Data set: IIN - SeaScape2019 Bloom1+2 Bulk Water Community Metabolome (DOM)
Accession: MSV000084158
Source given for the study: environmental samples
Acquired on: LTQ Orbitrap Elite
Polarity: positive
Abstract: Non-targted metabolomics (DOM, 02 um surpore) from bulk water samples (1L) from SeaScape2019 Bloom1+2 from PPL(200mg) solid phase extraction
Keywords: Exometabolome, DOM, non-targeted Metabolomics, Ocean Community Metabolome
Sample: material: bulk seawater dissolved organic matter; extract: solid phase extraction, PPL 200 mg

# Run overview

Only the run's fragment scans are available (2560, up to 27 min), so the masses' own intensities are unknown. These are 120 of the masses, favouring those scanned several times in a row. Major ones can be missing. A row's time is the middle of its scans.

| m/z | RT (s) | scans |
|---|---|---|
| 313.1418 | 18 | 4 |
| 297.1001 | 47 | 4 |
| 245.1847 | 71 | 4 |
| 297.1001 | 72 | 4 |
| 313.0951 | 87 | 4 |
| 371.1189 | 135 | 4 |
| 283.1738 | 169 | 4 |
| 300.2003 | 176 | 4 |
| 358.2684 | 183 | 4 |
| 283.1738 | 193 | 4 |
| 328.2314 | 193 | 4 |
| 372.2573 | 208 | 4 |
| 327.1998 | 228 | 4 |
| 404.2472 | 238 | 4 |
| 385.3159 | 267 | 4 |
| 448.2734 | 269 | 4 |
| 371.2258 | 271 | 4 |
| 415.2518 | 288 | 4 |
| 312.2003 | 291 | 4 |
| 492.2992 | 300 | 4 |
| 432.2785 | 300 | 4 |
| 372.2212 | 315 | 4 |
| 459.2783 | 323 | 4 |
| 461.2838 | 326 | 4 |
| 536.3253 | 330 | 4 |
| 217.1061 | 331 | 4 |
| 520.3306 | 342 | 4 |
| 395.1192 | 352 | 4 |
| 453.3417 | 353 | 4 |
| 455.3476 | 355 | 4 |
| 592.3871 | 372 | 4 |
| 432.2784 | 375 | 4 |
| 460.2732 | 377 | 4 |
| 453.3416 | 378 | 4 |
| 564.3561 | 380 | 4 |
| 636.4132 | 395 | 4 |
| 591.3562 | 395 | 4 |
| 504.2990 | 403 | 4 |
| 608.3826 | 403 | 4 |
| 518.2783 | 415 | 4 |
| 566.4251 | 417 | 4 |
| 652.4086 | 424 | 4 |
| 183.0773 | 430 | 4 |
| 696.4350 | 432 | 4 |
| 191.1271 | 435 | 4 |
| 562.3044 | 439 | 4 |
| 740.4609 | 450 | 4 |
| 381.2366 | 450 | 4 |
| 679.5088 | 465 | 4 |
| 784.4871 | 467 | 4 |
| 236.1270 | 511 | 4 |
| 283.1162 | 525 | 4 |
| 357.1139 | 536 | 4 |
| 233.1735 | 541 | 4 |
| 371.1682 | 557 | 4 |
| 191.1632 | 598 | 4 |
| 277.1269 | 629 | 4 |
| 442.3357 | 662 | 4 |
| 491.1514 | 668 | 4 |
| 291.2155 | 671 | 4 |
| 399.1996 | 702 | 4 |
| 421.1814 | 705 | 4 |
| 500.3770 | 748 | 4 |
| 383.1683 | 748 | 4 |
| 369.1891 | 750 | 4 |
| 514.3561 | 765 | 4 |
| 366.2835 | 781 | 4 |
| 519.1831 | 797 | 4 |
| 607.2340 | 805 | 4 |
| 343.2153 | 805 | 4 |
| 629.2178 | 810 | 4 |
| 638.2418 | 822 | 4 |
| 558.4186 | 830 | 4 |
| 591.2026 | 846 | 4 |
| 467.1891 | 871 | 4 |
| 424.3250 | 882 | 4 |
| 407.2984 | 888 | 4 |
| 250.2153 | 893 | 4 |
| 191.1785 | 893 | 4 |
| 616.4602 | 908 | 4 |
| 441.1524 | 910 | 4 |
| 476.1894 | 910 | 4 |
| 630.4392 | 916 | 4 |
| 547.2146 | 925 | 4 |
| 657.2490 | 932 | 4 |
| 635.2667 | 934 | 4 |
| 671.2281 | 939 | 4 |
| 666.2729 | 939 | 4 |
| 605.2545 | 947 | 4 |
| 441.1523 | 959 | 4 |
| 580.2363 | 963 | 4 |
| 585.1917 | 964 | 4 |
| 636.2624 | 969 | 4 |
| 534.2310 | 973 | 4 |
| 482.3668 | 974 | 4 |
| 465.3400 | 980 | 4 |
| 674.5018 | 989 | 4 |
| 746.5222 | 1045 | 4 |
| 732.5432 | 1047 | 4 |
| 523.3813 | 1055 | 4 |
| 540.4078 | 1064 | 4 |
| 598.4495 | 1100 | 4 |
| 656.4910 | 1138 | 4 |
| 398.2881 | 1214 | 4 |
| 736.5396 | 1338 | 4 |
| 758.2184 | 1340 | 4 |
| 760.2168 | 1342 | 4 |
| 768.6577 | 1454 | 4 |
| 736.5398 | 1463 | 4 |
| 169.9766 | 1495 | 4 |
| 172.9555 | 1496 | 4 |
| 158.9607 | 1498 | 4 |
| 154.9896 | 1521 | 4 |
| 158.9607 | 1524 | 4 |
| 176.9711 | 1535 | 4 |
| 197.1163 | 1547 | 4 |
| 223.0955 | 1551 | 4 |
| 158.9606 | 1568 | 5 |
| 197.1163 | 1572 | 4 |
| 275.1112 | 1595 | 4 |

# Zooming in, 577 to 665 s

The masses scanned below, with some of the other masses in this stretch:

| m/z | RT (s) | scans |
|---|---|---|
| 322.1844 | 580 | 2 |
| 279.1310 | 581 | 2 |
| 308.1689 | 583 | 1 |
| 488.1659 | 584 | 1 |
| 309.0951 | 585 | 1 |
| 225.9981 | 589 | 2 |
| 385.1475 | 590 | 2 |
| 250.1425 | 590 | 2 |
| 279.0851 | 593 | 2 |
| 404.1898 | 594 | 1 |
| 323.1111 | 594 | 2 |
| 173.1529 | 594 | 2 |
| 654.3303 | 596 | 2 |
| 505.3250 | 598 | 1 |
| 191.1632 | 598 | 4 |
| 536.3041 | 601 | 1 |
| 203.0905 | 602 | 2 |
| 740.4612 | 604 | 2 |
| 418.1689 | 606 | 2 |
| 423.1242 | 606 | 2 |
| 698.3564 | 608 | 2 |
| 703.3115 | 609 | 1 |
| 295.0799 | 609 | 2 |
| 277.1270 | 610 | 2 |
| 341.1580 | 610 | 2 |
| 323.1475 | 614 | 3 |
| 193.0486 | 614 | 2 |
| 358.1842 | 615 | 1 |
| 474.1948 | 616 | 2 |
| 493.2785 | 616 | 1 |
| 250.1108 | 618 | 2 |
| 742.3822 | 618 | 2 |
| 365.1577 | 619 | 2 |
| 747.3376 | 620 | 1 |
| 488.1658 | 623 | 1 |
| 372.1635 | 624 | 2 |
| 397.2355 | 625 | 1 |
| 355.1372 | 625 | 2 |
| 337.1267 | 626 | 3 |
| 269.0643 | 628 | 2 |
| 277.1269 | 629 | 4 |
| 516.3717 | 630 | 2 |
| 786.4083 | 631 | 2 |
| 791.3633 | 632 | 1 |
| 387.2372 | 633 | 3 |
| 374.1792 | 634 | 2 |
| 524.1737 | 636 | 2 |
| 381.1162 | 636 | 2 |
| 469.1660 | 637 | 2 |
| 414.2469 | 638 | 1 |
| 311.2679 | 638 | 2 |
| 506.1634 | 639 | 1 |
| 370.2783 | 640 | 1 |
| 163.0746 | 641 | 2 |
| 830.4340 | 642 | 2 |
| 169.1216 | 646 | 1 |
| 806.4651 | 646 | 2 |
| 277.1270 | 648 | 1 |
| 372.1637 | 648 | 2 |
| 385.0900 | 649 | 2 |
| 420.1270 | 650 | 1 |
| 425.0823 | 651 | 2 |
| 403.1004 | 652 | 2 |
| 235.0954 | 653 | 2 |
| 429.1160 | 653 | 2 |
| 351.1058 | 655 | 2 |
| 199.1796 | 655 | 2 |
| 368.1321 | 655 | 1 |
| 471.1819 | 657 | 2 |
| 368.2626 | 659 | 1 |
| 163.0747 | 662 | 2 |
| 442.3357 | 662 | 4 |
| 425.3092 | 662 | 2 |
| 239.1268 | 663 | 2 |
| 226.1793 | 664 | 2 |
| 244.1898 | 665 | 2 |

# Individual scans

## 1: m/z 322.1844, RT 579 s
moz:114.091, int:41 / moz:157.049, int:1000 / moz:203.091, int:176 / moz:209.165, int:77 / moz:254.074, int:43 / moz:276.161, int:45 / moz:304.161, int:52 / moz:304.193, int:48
Ion C14H28NO7+, likely [M+NH4]+ of C14H24O7; structure open. A better scan would help confirm this.
Assigned peaks:
  157.049 C7H9O4+
  203.091 C9H15O5+

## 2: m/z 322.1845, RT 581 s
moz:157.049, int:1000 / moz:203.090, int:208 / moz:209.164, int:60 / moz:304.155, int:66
Ion C14H28NO7+, likely [M+NH4]+ of C14H24O7; structure open. A better scan would help confirm this.
Assigned peaks:
  157.049 C7H9O4+

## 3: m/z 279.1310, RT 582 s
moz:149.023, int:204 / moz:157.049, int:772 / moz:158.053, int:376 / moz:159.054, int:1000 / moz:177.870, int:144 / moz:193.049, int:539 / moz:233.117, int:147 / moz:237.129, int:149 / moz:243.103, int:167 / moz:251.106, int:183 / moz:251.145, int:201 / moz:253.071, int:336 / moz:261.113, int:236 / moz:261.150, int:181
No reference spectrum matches. Formula: undetermined. Low-mass fragments fit 157.049 C7H9O4+.

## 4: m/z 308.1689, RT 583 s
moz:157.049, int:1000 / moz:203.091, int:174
Best ion formula, uncertain: C13H26NO7+.
Assigned peaks:
  157.049 C7H9O4+
  203.091 C9H15O5+

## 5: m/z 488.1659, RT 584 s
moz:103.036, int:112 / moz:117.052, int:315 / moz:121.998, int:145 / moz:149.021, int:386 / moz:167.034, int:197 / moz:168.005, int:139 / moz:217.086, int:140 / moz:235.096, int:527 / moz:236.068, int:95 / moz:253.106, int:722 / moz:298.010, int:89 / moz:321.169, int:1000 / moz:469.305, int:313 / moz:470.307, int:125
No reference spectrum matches. Formula: undetermined.

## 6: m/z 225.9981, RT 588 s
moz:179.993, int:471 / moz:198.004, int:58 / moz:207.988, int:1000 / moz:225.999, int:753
Likely 2-(1,3-benzothiazol-2-ylsulfanyl)acetic acid, O=C(O)CSc1nc2ccccc2s1 (C9H7NO2S2, [M+H]+).
Assigned peaks:
  179.993 C8H6NS2+
  198.004 C8H8NOS2+
  207.988 C9H6NOS2+
  225.999 C9H8NO2S2+ (precursor)
Possible structures for C9H7NO2S2 [M+H]+ (probability):
  2-(1,3-benzothiazol-2-ylsulfanyl)acetic acid, O=C(O)CSc1nc2ccccc2s1 (79%)
  other (21%)

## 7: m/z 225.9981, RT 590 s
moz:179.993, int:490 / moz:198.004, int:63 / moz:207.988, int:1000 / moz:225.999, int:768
Likely 2-(1,3-benzothiazol-2-ylsulfanyl)acetic acid, O=C(O)CSc1nc2ccccc2s1 (C9H7NO2S2, [M+H]+).
Assigned peaks:
  179.993 C8H6NS2+
  198.004 C8H8NOS2+
  207.988 C9H6NOS2+
  225.999 C9H8NO2S2+ (precursor)
Possible structures for C9H7NO2S2 [M+H]+ (probability):
  2-(1,3-benzothiazol-2-ylsulfanyl)acetic acid, O=C(O)CSc1nc2ccccc2s1 (79%)
  other (21%)

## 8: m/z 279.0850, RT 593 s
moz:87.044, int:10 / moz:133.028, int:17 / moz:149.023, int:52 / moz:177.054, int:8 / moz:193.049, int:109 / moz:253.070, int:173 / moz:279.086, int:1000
Best ion formula, uncertain: C14H15O6+.
Assigned peaks:
  87.044 C4H7O2+
  133.028 C8H5O2+
  149.023 C8H5O3+
  177.054 C10H9O3+
  193.049 C10H9O4+
  253.070 C12H13O6+
  279.086 C14H15O6+ (precursor)

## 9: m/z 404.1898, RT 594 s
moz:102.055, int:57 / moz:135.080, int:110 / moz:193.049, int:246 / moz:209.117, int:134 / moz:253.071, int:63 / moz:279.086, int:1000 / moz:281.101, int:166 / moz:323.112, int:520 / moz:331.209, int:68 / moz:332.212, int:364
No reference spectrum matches. Formula: undetermined. Low-mass fragments fit 135.080 C9H11O+, 102.055 C4H8NO2+.

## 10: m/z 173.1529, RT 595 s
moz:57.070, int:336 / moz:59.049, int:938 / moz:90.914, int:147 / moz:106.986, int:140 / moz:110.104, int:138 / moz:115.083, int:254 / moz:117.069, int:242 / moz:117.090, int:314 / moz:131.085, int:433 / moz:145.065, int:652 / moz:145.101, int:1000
The ion is C10H21O2+.

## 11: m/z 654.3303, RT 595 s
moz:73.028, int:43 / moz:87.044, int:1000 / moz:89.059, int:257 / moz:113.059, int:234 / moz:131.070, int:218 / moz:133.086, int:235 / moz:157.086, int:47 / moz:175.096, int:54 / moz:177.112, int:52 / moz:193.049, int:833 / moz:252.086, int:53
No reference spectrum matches. Formula: undetermined. Low-mass fragments fit 133.086 C6H13O3+, 131.070 C6H11O3+, 113.059 C6H9O2+, 89.059 C4H9O2+, 87.044 C4H7O2+.

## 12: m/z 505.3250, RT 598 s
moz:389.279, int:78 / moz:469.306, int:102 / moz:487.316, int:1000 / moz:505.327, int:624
The ion is C28H45N2O6+.
Assigned peaks:
  389.279 C23H37N2O3+
  469.306 C28H41N2O4+
  487.316 C28H43N2O5+
  505.327 C28H45N2O6+ (precursor)

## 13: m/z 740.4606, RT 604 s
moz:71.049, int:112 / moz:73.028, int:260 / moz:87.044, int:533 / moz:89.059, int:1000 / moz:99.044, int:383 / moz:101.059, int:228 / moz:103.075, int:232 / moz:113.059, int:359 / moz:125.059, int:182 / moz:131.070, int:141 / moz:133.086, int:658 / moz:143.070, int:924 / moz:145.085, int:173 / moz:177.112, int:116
Best ion formula, uncertain: C32H70NO17+. The call may need more than this one scan.
Assigned peaks:
  71.049 C4H7O+
  73.028 C3H5O2+
  87.044 C4H7O2+
  89.059 C4H9O2+
  99.044 C5H7O2+
  101.059 C5H9O2+
  103.075 C5H11O2+
  113.059 C6H9O2+
  125.059 C7H9O2+
  131.070 C6H11O3+
  133.086 C6H13O3+
  143.070 C7H11O3+
  145.085 C7H13O3+
  177.112 C8H17O4+
Possible structures for C32H66O17 [M+NH4]+ (probability):
  HO-PEG16-OH, OCCOCCOCCOCCOCCOCCOCCOCCOCCOCCOCCOCCOCCOCCOCCOCCO (27%)
  other (73%)

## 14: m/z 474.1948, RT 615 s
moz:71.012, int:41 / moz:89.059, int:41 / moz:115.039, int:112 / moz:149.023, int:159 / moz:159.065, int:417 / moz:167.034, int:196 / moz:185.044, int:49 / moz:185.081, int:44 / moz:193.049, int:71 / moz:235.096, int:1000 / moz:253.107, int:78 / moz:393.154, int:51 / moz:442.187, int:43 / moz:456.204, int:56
Ion C21H32NO11+, likely [M+NH4]+ of C21H28O11; structure open.
Assigned peaks:
  71.012 C3H3O2+
  89.059 C4H9O2+
  115.039 C5H7O3+
  149.023 C8H5O3+
  159.065 C7H11O4+
  167.034 C8H7O4+
  185.044 C8H9O5+
  185.081 C9H13O4+
  193.049 C10H9O4+
  235.096 C13H15O4+
  253.107 C13H17O5+
  393.154 C20H25O8+

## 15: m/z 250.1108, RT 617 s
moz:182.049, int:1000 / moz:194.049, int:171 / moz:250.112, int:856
Likely N-(3-methylbut-2-enyl)-2-methylsulfanyl-7H-purin-6-amine, CSc1nc(NCC=C(C)C)c2[nH]cnc2n1 (C11H15N5S, [M+H]+). Class: Imidazopyrimidines.
Assigned peaks:
  182.049 C6H8N5S+ (*Nc1nc(SC)nc2nc[nH]c12)
  194.049 C7H8N5S+ (*CNc1nc(SC)nc2nc[nH]c12)
  250.112 C11H16N5S+ (precursor)
Possible structures for C11H15N5S [M+H]+ (probability):
  N-(3-methylbut-2-enyl)-2-methylsulfanyl-7H-purin-6-amine, CSc1nc(NCC=C(C)C)c2[nH]cnc2n1 (74%)
  other (26%)

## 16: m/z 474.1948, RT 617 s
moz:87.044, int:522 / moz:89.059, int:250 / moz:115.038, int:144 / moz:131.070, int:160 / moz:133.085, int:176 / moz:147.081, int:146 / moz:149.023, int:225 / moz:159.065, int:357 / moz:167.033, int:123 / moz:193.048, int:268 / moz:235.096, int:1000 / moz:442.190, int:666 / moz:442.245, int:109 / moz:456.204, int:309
Ion C21H32NO11+, likely [M+NH4]+ of C21H28O11; structure open.
Assigned peaks:
  87.044 C4H7O2+
  89.059 C4H9O2+
  115.038 C5H7O3+
  131.070 C6H11O3+
  133.085 C6H13O3+
  147.081 C10H11O+
  149.023 C8H5O3+
  159.065 C7H11O4+
  167.033 C8H7O4+
  193.048 C10H9O4+
  235.096 C13H15O4+

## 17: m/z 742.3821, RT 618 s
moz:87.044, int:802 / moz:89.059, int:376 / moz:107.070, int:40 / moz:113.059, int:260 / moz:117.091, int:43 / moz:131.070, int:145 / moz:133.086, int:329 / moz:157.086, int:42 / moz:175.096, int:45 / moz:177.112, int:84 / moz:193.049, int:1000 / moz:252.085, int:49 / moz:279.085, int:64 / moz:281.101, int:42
Ion C33H60NO17+, likely [M+NH4]+ of C33H56O17; structure open.
Assigned peaks:
  87.044 C4H7O2+
  89.059 C4H9O2+
  107.070 C4H11O3+
  113.059 C6H9O2+
  117.091 C6H13O2+
  131.070 C6H11O3+
  133.086 C6H13O3+
  157.086 C8H13O3+
  175.096 C8H15O4+
  177.112 C8H17O4+
  193.049 C10H9O4+
  252.085 C12H14NO5+
  279.085 C14H15O6+
  281.101 C14H17O6+

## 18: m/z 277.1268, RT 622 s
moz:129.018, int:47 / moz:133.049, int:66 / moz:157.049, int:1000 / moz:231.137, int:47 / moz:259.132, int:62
[M+H]+ of C12H20O7; probably Triethyl citrate, CCOC(=O)CC(O)(CC(=O)OCC)C(=O)OCC or a near isomer.
Assigned peaks:
  129.018 C5H5O4+
  133.049 C5H9O4+
  157.049 C7H9O4+
Possible structures for C12H20O7 [M+H]+ (probability):
  Triethyl citrate, CCOC(=O)CC(O)(CC(=O)OCC)C(=O)OCC (45%)
  diethyl 3-hydroxy-3-(2-methoxyacetyl)pentanedioate, CCOC(=O)CC(O)(CC(=O)OCC)C(=O)COC (3%)
  other (52%)

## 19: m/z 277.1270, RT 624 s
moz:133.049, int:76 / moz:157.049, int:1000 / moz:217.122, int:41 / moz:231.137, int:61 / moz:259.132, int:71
[M+H]+ of C12H20O7; probably Triethyl citrate, CCOC(=O)CC(O)(CC(=O)OCC)C(=O)OCC or a near isomer.
Assigned peaks:
  133.049 C5H9O4+
  157.049 C7H9O4+
Possible structures for C12H20O7 [M+H]+ (probability):
  Triethyl citrate, CCOC(=O)CC(O)(CC(=O)OCC)C(=O)OCC (45%)
  diethyl 3-hydroxy-3-(2-methoxyacetyl)pentanedioate, CCOC(=O)CC(O)(CC(=O)OCC)C(=O)COC (3%)
  other (52%)

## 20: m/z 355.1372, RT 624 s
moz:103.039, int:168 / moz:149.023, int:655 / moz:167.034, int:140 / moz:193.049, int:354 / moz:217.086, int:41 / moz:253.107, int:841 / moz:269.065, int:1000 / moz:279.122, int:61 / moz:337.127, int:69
Ion C17H23O8+, likely [M+H]+ of C17H22O8; structure open. Class: Benzene and substituted derivatives.
Assigned peaks:
  103.039 C4H7O3+
  149.023 C8H5O3+
  167.034 C8H7O4+
  193.049 C10H9O4+
  217.086 C13H13O3+
  253.107 C13H17O5+
  269.065 C12H13O7+
  279.122 C15H19O5+
  337.127 C17H21O7+

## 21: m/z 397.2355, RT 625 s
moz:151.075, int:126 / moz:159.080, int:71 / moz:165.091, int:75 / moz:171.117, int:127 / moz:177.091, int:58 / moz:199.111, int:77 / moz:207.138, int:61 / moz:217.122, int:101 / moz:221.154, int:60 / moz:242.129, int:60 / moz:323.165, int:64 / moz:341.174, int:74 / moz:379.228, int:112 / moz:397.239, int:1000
The ion is C25H33O4+.
Assigned peaks:
  151.075 C9H11O2+
  159.080 C11H11O+
  165.091 C10H13O2+
  171.117 C13H15+
  177.091 C11H13O2+
  199.111 C14H15O+
  207.138 C13H19O2+
  217.122 C14H17O2+
  221.154 C14H21O2+
  242.129 C16H18O2+•
  341.174 C21H25O4+
  397.239 C25H33O4+ (precursor)

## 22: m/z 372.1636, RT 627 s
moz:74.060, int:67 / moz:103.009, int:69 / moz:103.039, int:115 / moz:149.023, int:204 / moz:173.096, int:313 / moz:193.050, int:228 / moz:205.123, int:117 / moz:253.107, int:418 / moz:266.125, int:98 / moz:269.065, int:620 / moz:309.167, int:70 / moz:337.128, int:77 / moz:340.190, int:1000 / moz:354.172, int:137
Ion C17H26NO8+, likely [M+NH4]+ of C17H22O8; structure open. A better scan would help confirm this.
Assigned peaks:
  103.039 C4H7O3+
  149.023 C8H5O3+
  173.096 C12H13O+
  193.050 C10H9O4+
  253.107 C13H17O5+
  269.065 C12H13O7+
  337.128 C17H21O7+

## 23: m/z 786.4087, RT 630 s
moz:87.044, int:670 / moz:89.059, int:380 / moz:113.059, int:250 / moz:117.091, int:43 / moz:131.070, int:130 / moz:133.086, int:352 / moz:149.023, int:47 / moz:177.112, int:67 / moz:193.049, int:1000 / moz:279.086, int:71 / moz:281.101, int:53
Best ion formula, uncertain: C35H64NO18+.
Assigned peaks:
  87.044 C4H7O2+
  89.059 C4H9O2+
  113.059 C6H9O2+
  117.091 C6H13O2+
  131.070 C6H11O3+
  133.086 C6H13O3+
  149.023 C8H5O3+
  177.112 C8H17O4+
  193.049 C10H9O4+
  279.086 C14H15O6+
  281.101 C14H17O6+

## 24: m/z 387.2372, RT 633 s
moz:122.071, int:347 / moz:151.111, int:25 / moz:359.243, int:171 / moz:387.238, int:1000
Best ion formula, uncertain: C21H31N4O3+.
Assigned peaks:
  122.071 C6H8N3+
  151.111 C10H15O+
  359.243 C20H31N4O2+
  387.238 C21H31N4O3+ (precursor)

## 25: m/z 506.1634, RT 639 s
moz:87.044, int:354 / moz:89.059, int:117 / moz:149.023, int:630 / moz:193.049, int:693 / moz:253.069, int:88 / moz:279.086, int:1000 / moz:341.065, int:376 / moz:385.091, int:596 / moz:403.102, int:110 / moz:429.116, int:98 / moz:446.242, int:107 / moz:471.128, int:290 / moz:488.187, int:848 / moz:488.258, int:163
Ion C24H28NO11+, likely [M+NH4]+ of C24H24O11; structure open.
Assigned peaks:
  87.044 C4H7O2+
  89.059 C4H9O2+
  149.023 C8H5O3+
  193.049 C10H9O4+
  279.086 C14H15O6+
  341.065 C18H13O7+
  385.091 C20H17O8+
  403.102 C20H19O9+
  429.116 C22H21O9+
  471.128 C24H23O10+
Possible structures for C24H24O11 [M+NH4]+ (probability):
  CC(=O)OCCOC(=O)c1ccc(C(=O)OCCOC(=O)c2ccc(C(=O)OCCO)cc2)cc1 (18%)
  other (82%)

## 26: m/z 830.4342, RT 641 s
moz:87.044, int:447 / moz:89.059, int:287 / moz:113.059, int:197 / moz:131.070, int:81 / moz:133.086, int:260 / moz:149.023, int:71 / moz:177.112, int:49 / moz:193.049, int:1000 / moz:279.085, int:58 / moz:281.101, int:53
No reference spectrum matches. Formula: undetermined. Low-mass fragments fit 133.086 C6H13O3+, 131.070 C6H11O3+, 113.059 C6H9O2+, 89.059 C4H9O2+, 87.044 C4H7O2+.

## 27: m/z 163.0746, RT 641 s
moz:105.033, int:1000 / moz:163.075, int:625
Ion C10H11O2+, likely [M+H]+ of C10H10O2; structure open. A better scan would help confirm this.
Assigned peaks:
  105.033 C7H5O+
  163.075 C10H11O2+ (precursor)
Possible structures for C10H10O2 [M+H]+ (probability):
  Benzoylacetone, CC(=O)CC(=O)c1ccccc1 (31%)
  Allyl benzoate, C=CCOC(=O)c1ccccc1 (13%)
  1-(7-methoxycyclohepta-1,3,4,6-tetraen-1-yl)ethanone, COC1=CC=C=CC=C1C(C)=O (11%)
  other (45%)

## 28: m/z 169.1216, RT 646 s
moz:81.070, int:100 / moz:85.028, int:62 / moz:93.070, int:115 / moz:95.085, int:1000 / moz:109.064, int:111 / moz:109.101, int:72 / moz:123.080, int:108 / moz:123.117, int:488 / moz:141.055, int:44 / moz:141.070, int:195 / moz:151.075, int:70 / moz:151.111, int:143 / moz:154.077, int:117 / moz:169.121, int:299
The ion is C10H17O2+.
Assigned peaks:
  81.070 C6H9+
  85.028 C4H5O2+
  93.070 C7H9+
  95.085 C7H11+
  109.064 C7H9O+
  109.101 C8H13+
  123.080 C8H11O+
  123.117 C9H15+
  151.111 C10H15O+
  169.121 C10H17O2+ (precursor)

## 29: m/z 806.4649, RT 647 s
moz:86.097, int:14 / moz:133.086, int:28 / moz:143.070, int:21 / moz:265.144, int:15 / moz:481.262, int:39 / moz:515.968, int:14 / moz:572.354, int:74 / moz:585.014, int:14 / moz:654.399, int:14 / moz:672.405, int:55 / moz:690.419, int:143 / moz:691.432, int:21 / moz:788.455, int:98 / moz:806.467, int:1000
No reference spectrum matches. Formula: undetermined. Precursor loses H2O to 788.455. Low-mass fragments fit 143.070 C7H11O3+, 86.097 C5H12N+.

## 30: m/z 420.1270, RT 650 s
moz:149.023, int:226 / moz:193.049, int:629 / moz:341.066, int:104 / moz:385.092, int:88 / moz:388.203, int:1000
The ion is C20H22NO9+. A better scan would help confirm this. Much of the strong signal is not assigned to this ion.

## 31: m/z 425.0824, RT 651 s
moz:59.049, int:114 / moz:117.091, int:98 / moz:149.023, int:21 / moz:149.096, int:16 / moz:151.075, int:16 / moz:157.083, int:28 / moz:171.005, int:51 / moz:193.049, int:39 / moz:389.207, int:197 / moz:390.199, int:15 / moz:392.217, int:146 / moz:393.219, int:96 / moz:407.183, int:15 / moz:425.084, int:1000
Best ion formula, uncertain: C20H18NaO9+.

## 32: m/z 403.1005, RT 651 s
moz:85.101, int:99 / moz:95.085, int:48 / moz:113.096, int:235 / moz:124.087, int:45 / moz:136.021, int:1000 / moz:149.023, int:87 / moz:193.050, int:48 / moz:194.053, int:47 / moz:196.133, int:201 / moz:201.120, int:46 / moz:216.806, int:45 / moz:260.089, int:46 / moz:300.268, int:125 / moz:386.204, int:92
Best ion formula, uncertain: C20H19O9+. A better scan would help confirm this. Much of the strong signal is not assigned to this ion.

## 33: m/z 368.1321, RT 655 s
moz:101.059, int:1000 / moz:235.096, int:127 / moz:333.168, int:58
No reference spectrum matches. Formula candidates: C17H22NO8+, score 0.62. If C17H22NO8+: assigned product ions: 235.096 C13H15O4+, 101.059 C5H9O2+.

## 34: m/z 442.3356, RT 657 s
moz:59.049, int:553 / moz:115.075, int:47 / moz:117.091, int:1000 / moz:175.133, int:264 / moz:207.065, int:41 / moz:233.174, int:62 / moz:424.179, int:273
Likely PPG (7), CC(O)COC(C)COC(C)COC(C)COC(C)COC(C)COC(C)CO (C21H44O8, [M+NH4]+).
Assigned peaks:
  59.049 C3H7O+
  115.075 C6H11O2+
  117.091 C6H13O2+
  175.133 C9H19O3+
  233.174 C12H25O4+
Possible structures for C21H44O8 [M+NH4]+ (probability):
  PPG (7), CC(O)COC(C)COC(C)COC(C)COC(C)COC(C)COC(C)CO (84%)
  CC(O)COCC(C)OCC(C)OCC(C)OCC(C)OCC(C)OCC(C)O (3%)
  other (13%)

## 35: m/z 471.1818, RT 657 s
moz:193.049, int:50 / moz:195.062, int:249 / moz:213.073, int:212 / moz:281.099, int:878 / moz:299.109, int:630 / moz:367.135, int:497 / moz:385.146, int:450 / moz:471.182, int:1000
Likely CC(O)CC(=O)OC(C)CC(=O)OC(C)CC(=O)OC(C)CC(=O)OC(C)CC(=O)O (C20H32O11, [M+Na]+).
Assigned peaks:
  193.049 C10H9O4+
  195.062 C8H12NaO4+
  213.073 C8H14NaO5+
  281.099 C12H18NaO6+
  299.109 C12H20NaO7+
  367.135 C16H24NaO8+
  385.146 C16H26NaO9+
  471.182 C20H32NaO11+ (precursor)
Possible structures for C20H32O11 [M+Na]+ (probability):
  CC(O)CC(=O)OC(C)CC(=O)OC(C)CC(=O)OC(C)CC(=O)OC(C)CC(=O)O (78%)
  other (22%)

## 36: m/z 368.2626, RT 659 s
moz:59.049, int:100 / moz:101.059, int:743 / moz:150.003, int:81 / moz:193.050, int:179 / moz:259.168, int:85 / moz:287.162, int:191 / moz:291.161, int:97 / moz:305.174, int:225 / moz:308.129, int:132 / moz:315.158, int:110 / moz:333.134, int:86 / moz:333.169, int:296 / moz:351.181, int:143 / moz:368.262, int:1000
The ion is C17H38NO7+. A better scan would help confirm this.

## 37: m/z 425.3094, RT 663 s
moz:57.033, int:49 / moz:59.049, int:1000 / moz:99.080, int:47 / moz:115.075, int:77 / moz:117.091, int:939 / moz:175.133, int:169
Comes out with scan 34, and the two masses fit one molecule, C21H44O8, as [M+NH4]+ there and [M+H]+ here. C21H44O8, seen as [M+H]+. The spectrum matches PPG (7), CC(O)COC(C)COC(C)COC(C)COC(C)COC(C)COC(C)CO (MSI level 2).
Assigned peaks:
  57.033 C3H5O+
  59.049 C3H7O+
  99.080 C6H11O+
  115.075 C6H11O2+
  117.091 C6H13O2+
  175.133 C9H19O3+

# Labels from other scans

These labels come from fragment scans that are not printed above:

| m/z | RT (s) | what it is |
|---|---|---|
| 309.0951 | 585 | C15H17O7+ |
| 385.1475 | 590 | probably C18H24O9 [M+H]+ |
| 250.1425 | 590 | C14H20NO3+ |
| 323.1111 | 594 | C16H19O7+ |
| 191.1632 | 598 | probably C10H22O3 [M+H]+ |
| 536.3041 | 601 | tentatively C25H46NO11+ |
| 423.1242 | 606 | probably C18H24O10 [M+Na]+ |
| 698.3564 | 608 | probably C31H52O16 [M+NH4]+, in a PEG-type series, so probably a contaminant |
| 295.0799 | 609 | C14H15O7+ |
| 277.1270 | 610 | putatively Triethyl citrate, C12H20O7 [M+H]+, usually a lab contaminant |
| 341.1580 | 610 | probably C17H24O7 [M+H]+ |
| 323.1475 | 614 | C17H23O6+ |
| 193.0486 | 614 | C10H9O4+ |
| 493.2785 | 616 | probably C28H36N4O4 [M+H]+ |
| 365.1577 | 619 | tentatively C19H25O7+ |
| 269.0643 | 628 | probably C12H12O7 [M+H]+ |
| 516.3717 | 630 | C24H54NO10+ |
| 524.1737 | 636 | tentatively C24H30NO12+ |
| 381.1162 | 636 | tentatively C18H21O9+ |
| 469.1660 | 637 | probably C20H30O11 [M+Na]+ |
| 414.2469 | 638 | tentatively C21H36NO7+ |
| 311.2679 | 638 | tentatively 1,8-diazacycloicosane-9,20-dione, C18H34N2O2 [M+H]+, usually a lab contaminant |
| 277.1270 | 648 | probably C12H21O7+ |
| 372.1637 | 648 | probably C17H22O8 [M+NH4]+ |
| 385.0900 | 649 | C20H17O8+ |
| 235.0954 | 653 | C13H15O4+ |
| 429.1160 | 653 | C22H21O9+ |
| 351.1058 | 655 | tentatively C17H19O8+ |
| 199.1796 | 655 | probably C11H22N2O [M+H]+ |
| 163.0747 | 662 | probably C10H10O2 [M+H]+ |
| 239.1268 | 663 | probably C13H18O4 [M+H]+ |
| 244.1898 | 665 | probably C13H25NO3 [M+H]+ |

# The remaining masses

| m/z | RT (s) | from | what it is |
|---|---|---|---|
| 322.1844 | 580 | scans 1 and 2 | probably C14H24O7 [M+NH4]+ |
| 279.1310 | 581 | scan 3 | not assigned |
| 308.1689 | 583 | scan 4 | tentatively C13H26NO7+ |
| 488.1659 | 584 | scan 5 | not assigned |
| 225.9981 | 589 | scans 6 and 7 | likely 2-(1,3-benzothiazol-2-ylsulfanyl)acetic acid, C9H7NO2S2 [M+H]+, usually a lab contaminant |
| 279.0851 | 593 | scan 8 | tentatively C14H15O6+ |
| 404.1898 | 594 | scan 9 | not assigned |
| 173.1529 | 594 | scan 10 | probably C10H21O2+ |
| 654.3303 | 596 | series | likely a PEG-type polymer or detergent, in a series with steps of C2H4O |
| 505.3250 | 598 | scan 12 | C28H45N2O6+ |
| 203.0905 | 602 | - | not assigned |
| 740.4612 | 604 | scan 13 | tentatively C32H70NO17+ |
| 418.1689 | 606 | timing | probably [M+NH4]+ of the molecule that gives 423.1242 (C18H24O10) |
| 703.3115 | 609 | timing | probably [M+Na]+ of the molecule that gives 698.3564 (C31H52O16), in a PEG-type series, so probably a contaminant |
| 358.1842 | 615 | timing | probably [M+NH4]+ of the molecule that gives 341.1580 (C17H24O7) |
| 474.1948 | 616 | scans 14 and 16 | probably C21H28O11 [M+NH4]+ |
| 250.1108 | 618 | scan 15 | likely N-(3-methylbut-2-enyl)-2-methylsulfanyl-7H-purin-6-amine, C11H15N5S [M+H]+ |
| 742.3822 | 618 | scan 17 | probably C33H56O17 [M+NH4]+, in a PEG-type series, so probably a contaminant |
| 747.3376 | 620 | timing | probably [M+Na]+ of the molecule that gives 742.3822 (C33H56O17), in a PEG-type series, so probably a contaminant |
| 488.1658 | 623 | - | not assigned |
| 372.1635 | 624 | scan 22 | probably C17H22O8 [M+NH4]+ |
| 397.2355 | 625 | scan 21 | C25H33O4+ |
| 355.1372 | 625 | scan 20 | probably C17H22O8 [M+H]+ |
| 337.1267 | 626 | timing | probably [M+H-H2O]+ of the molecule that gives 355.1372 (C17H22O8) |
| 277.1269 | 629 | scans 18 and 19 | likely Triethyl citrate or an isomer, C12H20O7 [M+H]+, usually a lab contaminant |
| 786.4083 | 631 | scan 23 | tentatively C35H64NO18+, in a PEG-type series, so probably a contaminant |
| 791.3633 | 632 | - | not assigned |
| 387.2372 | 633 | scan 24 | tentatively C21H31N4O3+ |
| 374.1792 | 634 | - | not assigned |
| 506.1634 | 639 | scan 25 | probably C24H24O11 [M+NH4]+ |
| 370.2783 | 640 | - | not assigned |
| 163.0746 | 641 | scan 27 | probably C10H10O2 [M+H]+ |
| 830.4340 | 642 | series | likely a PEG-type polymer or detergent, in a series with steps of C2H4O |
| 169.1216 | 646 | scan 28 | C10H17O2+ |
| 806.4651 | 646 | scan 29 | not assigned |
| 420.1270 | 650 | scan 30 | probably C20H22NO9+ (the spectrum may be mixed) |
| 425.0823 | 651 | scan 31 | tentatively C20H18NaO9+ |
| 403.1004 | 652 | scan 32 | tentatively C20H19O9+ (the spectrum may be mixed) |
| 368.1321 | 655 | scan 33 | not assigned |
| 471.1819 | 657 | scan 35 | likely CC(O)CC(=O)OC(C)CC(=O)OC(C)CC(=O)OC(C)CC(=O)OC(C)CC(=O)O, C20H32O11 [M+Na]+ |
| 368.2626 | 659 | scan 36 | probably C17H38NO7+ |
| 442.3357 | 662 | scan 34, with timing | probably [M+NH4]+ of the molecule that gives 425.3092 (putatively PPG (7)), usually a lab contaminant |
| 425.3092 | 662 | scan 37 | putatively PPG (7), C21H44O8 [M+H]+, usually a lab contaminant |
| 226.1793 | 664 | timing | probably [M+H-H2O]+ of the molecule that gives 244.1898 (C13H25NO3) |

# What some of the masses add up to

- At 606 s, 2 masses probably come from one molecule, C18H24O10: 423.1242 [M+Na]+ and 418.1689 [M+NH4]+.
- At 608 s, 2 masses probably come from one molecule, C31H52O16, in a PEG-type series, so probably a contaminant: 698.3564 [M+NH4]+ and 703.3115 [M+Na]+.
- At 610 s, 2 masses probably come from one molecule, C17H24O7: 341.1580 [M+H]+ and 358.1842 [M+NH4]+.
- At 618 s, 2 masses probably come from one molecule, C33H56O17, in a PEG-type series, so probably a contaminant: 742.3822 [M+NH4]+ and 747.3376 [M+Na]+.
- At 625 s, 2 masses probably come from one molecule, C17H22O8: 355.1372 [M+H]+ and 337.1267 [M+H-H2O]+.
- At 662 s, 2 masses probably come from one molecule, putatively PPG (7) (C21H44O8), usually a lab contaminant: 425.3092 [M+H]+ and 442.3357 [M+NH4]+.
- At 665 s, 2 masses probably come from one molecule, C13H25NO3: 244.1898 [M+H]+ and 226.1793 [M+H-H2O]+.